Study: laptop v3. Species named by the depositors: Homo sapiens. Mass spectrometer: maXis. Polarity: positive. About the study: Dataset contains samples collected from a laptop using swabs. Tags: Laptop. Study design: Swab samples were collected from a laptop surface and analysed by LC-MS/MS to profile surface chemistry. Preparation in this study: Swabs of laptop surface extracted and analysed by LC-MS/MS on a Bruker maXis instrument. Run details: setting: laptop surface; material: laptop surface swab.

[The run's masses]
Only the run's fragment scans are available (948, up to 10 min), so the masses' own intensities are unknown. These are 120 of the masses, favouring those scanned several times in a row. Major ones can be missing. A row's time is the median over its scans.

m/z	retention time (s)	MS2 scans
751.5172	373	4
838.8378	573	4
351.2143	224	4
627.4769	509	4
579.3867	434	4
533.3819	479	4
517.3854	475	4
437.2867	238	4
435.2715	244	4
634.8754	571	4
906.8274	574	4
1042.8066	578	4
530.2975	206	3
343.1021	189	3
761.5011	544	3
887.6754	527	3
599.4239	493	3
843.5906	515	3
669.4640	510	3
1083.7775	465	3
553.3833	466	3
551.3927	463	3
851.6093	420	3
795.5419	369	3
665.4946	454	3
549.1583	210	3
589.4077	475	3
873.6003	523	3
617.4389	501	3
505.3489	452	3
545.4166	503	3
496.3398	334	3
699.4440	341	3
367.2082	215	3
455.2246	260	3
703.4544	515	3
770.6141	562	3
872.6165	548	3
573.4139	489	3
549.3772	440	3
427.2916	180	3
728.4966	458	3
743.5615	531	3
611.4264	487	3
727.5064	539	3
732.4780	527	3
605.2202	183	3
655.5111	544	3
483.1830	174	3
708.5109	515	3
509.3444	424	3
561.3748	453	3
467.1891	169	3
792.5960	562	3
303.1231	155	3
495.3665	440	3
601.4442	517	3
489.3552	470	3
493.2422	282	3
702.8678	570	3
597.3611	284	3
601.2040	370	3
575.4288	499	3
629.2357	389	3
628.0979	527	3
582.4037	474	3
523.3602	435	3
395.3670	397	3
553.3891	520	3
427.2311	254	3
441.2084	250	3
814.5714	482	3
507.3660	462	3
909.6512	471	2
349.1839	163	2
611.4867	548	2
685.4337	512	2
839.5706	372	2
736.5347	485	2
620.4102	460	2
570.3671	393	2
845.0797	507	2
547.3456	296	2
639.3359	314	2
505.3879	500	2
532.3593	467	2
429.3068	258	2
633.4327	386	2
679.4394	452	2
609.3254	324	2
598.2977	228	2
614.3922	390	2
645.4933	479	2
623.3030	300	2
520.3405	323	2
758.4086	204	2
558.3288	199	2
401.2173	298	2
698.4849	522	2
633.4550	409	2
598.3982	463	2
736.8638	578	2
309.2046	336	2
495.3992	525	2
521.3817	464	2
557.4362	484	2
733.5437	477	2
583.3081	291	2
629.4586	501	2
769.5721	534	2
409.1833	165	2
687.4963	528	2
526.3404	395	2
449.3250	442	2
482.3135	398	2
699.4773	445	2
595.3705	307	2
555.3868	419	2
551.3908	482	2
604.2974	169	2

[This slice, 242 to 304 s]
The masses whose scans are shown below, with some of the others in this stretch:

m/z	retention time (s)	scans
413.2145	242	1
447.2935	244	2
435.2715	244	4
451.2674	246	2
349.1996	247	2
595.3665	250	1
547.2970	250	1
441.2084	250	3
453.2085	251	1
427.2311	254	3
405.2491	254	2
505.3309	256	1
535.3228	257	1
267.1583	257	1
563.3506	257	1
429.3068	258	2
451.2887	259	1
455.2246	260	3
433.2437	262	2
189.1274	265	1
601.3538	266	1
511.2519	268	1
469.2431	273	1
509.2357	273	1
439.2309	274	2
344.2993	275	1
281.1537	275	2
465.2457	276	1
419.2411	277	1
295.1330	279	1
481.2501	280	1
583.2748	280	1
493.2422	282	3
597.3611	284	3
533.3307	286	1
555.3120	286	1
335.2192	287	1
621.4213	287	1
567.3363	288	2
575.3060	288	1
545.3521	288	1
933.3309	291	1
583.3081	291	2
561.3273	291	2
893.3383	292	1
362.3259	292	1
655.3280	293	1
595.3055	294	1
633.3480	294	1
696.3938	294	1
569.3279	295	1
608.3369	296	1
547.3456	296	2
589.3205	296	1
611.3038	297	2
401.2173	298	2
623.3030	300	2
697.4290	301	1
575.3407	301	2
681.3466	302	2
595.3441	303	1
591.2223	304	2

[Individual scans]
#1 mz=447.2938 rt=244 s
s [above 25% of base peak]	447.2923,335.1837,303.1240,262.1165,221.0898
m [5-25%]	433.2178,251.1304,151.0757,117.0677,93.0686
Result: Formula: undetermined. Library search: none.

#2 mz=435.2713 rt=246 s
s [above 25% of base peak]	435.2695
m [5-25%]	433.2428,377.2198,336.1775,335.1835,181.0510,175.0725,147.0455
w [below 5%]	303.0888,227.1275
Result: Formula: undetermined. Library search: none.

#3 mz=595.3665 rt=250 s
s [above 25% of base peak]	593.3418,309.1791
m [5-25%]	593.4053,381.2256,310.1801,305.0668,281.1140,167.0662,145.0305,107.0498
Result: Low-mass fragments fit 107.0498 C7H7O+. Formula: undetermined. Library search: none.

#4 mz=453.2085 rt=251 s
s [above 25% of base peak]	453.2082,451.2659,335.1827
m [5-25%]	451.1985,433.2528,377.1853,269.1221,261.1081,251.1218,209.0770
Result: Ion formula probably C24H31F2O6+.

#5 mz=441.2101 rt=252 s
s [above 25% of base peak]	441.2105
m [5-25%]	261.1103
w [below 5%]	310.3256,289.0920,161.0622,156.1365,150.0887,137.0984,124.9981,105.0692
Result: Ion formula probably C20H34NaO9+. This ion alone may not settle the call.

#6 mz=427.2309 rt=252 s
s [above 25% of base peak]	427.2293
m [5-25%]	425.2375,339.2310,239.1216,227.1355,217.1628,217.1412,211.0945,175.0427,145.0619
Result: Ion formula probably C20H36NaO8+. This ion alone may not settle the call. Much of the strong signal is not assigned to this ion.

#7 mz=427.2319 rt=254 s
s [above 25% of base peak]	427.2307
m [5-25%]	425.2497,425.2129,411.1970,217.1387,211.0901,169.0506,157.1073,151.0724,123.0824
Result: Ion formula probably C20H36NaO8+. This ion alone may not settle the call.

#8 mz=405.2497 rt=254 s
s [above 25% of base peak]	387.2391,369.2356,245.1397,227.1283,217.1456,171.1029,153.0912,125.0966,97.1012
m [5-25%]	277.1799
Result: C20H37O8+; most likely C20H36O8 as [M+H]+. No structure assigned.
Peak formulas, by exact mass:
  387.2391 = C20H35O7+ loss of H2O
  277.1799 = C17H25O3+
  245.1397 = C12H21O5+
  227.1283 = C12H19O4+
  153.0912 = C9H13O2+
  125.0966 = C8H13O+
  97.1012 = C7H13+

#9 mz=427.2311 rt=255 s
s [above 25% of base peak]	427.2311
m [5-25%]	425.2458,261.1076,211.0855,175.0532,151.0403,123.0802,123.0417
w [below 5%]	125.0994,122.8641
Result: Elutes with scan 8, and together they fit one molecule, C20H36O8, as [M+H]+ there and [M+Na]+ here. The ion is then C20H36NaO8+.

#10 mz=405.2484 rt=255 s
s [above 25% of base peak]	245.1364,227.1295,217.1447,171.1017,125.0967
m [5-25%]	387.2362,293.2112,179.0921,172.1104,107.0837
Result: Ion formula probably C20H37O8+.

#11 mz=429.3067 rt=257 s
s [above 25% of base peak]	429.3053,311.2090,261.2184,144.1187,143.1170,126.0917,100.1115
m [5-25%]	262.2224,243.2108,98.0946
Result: Low-mass fragments fit 126.0917 C7H12NO+, 100.1115 C6H14N+. Formula: undetermined. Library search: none.

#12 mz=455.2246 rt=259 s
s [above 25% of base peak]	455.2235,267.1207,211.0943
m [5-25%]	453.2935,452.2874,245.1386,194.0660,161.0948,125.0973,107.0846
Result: Ion formula probably C21H36NaO9+.

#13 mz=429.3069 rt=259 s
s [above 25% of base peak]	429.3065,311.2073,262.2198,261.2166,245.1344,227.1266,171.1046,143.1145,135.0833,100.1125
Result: Low-mass fragments fit 100.1125 C6H14N+. Formula: undetermined. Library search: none.

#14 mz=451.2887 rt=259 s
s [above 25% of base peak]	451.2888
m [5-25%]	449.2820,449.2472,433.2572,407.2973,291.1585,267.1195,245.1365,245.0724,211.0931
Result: Precursor loses CO2 to 407.2973. Formula: undetermined. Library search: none.

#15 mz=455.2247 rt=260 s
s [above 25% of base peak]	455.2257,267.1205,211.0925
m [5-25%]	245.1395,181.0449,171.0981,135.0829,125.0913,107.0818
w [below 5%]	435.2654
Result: Ion formula probably C21H36NaO9+. This scan alone may not settle the call.

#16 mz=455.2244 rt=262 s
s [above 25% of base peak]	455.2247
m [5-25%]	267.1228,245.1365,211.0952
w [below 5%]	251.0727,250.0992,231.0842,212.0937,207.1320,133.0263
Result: Ion formula probably C21H36NaO9+. This scan alone may not settle the call.

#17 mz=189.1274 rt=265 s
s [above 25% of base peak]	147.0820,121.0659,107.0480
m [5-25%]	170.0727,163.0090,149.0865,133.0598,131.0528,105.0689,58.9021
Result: C13H17O+; most likely C13H16O as [M+H]+. No structure assigned. Much of the strong signal is not assigned to this ion.

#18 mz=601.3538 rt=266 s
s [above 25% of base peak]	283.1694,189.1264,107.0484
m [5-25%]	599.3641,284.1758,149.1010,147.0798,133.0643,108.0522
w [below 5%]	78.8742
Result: Ion formula probably C38H49O6+. This scan alone may not settle the call.
Peak formulas, by exact mass:
  283.1694 = C19H23O2+
  189.1264 = C13H17O+
  147.0798 = C10H11O+
  133.0643 = C9H9O+
  107.0484 = C7H7O+

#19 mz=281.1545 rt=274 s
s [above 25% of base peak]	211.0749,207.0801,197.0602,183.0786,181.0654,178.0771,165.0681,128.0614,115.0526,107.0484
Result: C19H21O2+; most likely C19H20O2 as [M+H]+. No structure assigned.
Ranked candidates for C19H20O2 [M+H]+:
  Oc1ccc2cc1Oc1ccc(cc1)CCCC=CCC2 0.15
  4-O-Methylhonokiol, C=CCc1ccc(O)c(-c2ccc(OC)c(CC=C)c2)c1 0.03
  not listed 0.82
Peak formulas, by exact mass:
  211.0749 = C14H11O2+ loss of C5H10
  207.0801 = C15H11O+ loss of C4H10O
  197.0602 = C13H9O2+ loss of C6H12
  181.0654 = C13H9O+
  178.0771 = C14H10+•
  128.0614 = C10H8+•
  107.0484 = C7H7O+

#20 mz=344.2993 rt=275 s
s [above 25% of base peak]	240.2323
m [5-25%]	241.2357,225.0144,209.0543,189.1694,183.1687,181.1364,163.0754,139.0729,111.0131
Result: Ion formula probably C19H39N2O3+. What was isolated is the M+1 isotope of that ion.

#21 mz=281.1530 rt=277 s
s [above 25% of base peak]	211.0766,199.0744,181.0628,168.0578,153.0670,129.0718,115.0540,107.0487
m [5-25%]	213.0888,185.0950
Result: Composition C19H21O2+; not identified further.
Peak formulas, by exact mass:
  211.0766 = C14H11O2+ loss of C5H10
  199.0744 = C13H11O2+ loss of C6H10
  185.0950 = C13H13O+ loss of C6H8O
  168.0578 = C12H8O+•
  115.0540 = C9H7+
  107.0487 = C7H7O+

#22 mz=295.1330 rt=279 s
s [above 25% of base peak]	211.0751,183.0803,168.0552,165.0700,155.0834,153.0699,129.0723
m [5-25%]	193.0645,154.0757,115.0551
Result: Composition C19H19O3+; not identified further.
Peak formulas, by exact mass:
  211.0751 = C14H11O2+ loss of C5H8O
  193.0645 = C14H9O+
  183.0803 = C13H11O+
  165.0700 = C13H9+
  153.0699 = C12H9+
  115.0551 = C9H7+

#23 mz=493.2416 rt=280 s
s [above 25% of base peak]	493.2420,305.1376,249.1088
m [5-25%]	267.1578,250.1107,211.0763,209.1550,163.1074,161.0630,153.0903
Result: Low-mass fragments fit 163.1074 C6H15N2O3+. Formula: undetermined. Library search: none.

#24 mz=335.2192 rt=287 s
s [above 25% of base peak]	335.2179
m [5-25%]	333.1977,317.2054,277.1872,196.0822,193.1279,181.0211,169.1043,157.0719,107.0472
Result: Ion formula probably C18H32NaO4+. This scan alone may not settle the call.

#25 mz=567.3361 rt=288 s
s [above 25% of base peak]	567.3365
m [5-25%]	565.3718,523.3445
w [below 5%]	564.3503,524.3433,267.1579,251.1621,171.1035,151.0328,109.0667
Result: Precursor loses CO2 to 523.3445. Formula: undetermined. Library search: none.

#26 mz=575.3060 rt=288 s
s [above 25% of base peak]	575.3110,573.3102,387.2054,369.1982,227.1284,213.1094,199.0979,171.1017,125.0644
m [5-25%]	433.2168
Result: Ion formula probably C28H47O12+. This scan alone may not settle the call.

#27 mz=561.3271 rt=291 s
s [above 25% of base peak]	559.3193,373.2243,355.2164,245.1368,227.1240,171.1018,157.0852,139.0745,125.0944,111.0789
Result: Ion formula probably C28H49O11+. This scan alone may not settle the call.

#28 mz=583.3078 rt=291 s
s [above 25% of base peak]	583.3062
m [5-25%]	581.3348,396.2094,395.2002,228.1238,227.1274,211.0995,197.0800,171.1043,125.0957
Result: Ion formula probably C28H48NaO11+. This ion alone may not settle the call.

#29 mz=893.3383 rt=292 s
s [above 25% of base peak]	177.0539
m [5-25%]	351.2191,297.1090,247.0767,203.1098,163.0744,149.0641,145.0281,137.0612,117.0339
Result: C50H53O15+; most likely C50H52O15 as [M+H]+. No structure assigned. This scan alone may not settle the call.
Peak formulas, by exact mass:
  247.0767 = C17H11O2+
  177.0539 = C10H9O3+
  163.0744 = C10H11O2+
  145.0281 = C9H5O2+
  117.0339 = C8H5O+

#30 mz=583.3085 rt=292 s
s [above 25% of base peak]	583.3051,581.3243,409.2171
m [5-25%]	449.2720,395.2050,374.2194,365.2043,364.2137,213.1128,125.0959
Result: Ion formula probably C28H48NaO11+. This ion alone may not settle the call.

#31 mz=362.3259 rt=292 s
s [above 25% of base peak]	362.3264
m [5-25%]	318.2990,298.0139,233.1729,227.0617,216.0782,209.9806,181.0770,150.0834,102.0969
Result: Ion formula probably C20H44NO4+. This scan alone may not settle the call. Much of the strong signal is not assigned to this ion.

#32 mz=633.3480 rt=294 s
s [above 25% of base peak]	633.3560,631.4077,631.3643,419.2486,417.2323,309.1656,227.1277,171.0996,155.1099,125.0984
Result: Formula: undetermined. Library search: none.

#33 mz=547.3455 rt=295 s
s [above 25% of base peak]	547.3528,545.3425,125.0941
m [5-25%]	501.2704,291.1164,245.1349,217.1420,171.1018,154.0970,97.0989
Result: Low-mass fragments fit 154.0970 C7H12N3O+. Formula: undetermined. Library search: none.

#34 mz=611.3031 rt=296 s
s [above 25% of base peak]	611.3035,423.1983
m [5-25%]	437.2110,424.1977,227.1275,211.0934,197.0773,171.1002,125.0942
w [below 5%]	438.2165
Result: Ion formula probably C29H48NaO12+.
Peak formulas, by exact mass:
  611.3035 = C29H48NaO12+ (precursor)
  423.1983 = C20H32NaO8+
  227.1275 = C12H19O4+
  211.0934 = C9H16NaO4+
  197.0773 = C8H14NaO4+
  125.0942 = C6H14NaO+

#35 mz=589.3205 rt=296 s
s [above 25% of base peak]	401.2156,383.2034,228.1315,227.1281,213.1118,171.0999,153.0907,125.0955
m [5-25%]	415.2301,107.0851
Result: Ion formula probably C29H49O12+.
Peak formulas, by exact mass:
  415.2301 = C21H35O8+
  401.2156 = C20H33O8+
  227.1281 = C12H19O4+
  213.1118 = C11H17O4+
  153.0907 = C9H13O2+
  125.0955 = C8H13O+
  107.0851 = C8H11+

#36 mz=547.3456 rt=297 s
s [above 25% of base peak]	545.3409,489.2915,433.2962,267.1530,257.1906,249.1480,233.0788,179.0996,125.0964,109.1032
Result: Low-mass fragments fit 125.0964 C8H13O+. Formula: undetermined. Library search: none.

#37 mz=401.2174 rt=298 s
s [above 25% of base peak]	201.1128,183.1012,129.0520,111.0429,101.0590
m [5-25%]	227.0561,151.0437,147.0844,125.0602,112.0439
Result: Ion formula probably C20H33O8+.

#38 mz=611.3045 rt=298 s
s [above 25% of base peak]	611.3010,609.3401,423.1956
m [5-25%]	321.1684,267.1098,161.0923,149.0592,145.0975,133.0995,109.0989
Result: Composition C29H48NaO12+; not identified further. This scan alone may not settle the call.

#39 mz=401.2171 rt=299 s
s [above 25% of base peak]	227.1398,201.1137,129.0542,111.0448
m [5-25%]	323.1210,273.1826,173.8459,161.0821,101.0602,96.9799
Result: Ion formula probably C20H33O8+.

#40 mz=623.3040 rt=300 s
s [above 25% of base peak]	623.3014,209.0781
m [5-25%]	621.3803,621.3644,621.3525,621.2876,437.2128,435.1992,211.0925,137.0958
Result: Formula: undetermined. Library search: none.

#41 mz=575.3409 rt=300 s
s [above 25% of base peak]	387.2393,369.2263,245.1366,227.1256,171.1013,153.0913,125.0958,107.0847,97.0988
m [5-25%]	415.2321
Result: Composition C29H51O11+; not identified further. This scan alone may not settle the call.
Peak formulas, by exact mass:
  415.2321 = C21H35O8+
  387.2393 = C20H35O7+
  369.2263 = C20H33O6+
  171.1013 = C9H15O3+
  153.0913 = C9H13O2+
  125.0958 = C8H13O+
  107.0847 = C8H11+

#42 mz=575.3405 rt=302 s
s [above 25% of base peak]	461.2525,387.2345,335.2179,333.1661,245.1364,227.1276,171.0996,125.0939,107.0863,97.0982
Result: Low-mass fragments fit 107.0863 C8H11+. Formula: undetermined. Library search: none.

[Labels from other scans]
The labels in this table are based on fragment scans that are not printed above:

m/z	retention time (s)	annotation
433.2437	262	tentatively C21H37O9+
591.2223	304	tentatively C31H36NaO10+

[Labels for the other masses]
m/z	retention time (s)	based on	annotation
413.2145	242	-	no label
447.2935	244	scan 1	no label
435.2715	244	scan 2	no label
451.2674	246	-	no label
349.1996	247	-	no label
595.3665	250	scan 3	no label
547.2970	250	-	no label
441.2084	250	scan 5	tentatively C20H34NaO9+
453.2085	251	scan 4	tentatively C24H31F2O6+
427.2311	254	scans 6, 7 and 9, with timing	probably [M+Na]+ of the molecule that gives 405.2491 (C20H36O8)
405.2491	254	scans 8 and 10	probably C20H36O8 [M+H]+
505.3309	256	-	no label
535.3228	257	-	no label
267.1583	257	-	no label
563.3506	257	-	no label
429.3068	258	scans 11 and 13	no label
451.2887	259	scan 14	no label
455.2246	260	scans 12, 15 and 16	tentatively C21H36NaO9+
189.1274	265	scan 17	probably C13H16O [M+H]+ (the spectrum may be mixed)
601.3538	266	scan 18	tentatively C38H49O6+
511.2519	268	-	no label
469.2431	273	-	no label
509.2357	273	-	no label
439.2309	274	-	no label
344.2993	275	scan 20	perhaps an isotope peak of C19H39N2O3+
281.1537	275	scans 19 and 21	probably C19H20O2 [M+H]+
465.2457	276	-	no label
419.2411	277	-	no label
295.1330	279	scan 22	C19H19O3+
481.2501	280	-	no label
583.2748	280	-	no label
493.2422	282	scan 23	no label
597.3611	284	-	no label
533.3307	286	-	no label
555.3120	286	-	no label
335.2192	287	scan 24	tentatively C18H32NaO4+
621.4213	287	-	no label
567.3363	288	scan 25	no label
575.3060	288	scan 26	tentatively C28H47O12+
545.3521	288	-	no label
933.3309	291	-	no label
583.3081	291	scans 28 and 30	tentatively C28H48NaO11+
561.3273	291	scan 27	tentatively C28H49O11+
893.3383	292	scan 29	probably C50H52O15 [M+H]+
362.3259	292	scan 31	tentatively C20H44NO4+ (the spectrum may be mixed)
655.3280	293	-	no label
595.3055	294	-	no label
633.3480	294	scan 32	no label
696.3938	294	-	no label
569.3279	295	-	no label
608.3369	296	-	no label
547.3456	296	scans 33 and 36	no label
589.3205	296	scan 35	tentatively C29H49O12+
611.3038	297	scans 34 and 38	tentatively C29H48NaO12+
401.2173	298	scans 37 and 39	tentatively C20H33O8+
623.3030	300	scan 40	no label
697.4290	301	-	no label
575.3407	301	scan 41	probably C29H51O11+
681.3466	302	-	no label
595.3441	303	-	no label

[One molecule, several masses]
- At 254 s, 2 masses probably come from one molecule, C20H36O8: 405.2491 [M+H]+ and 427.2311 [M+Na]+.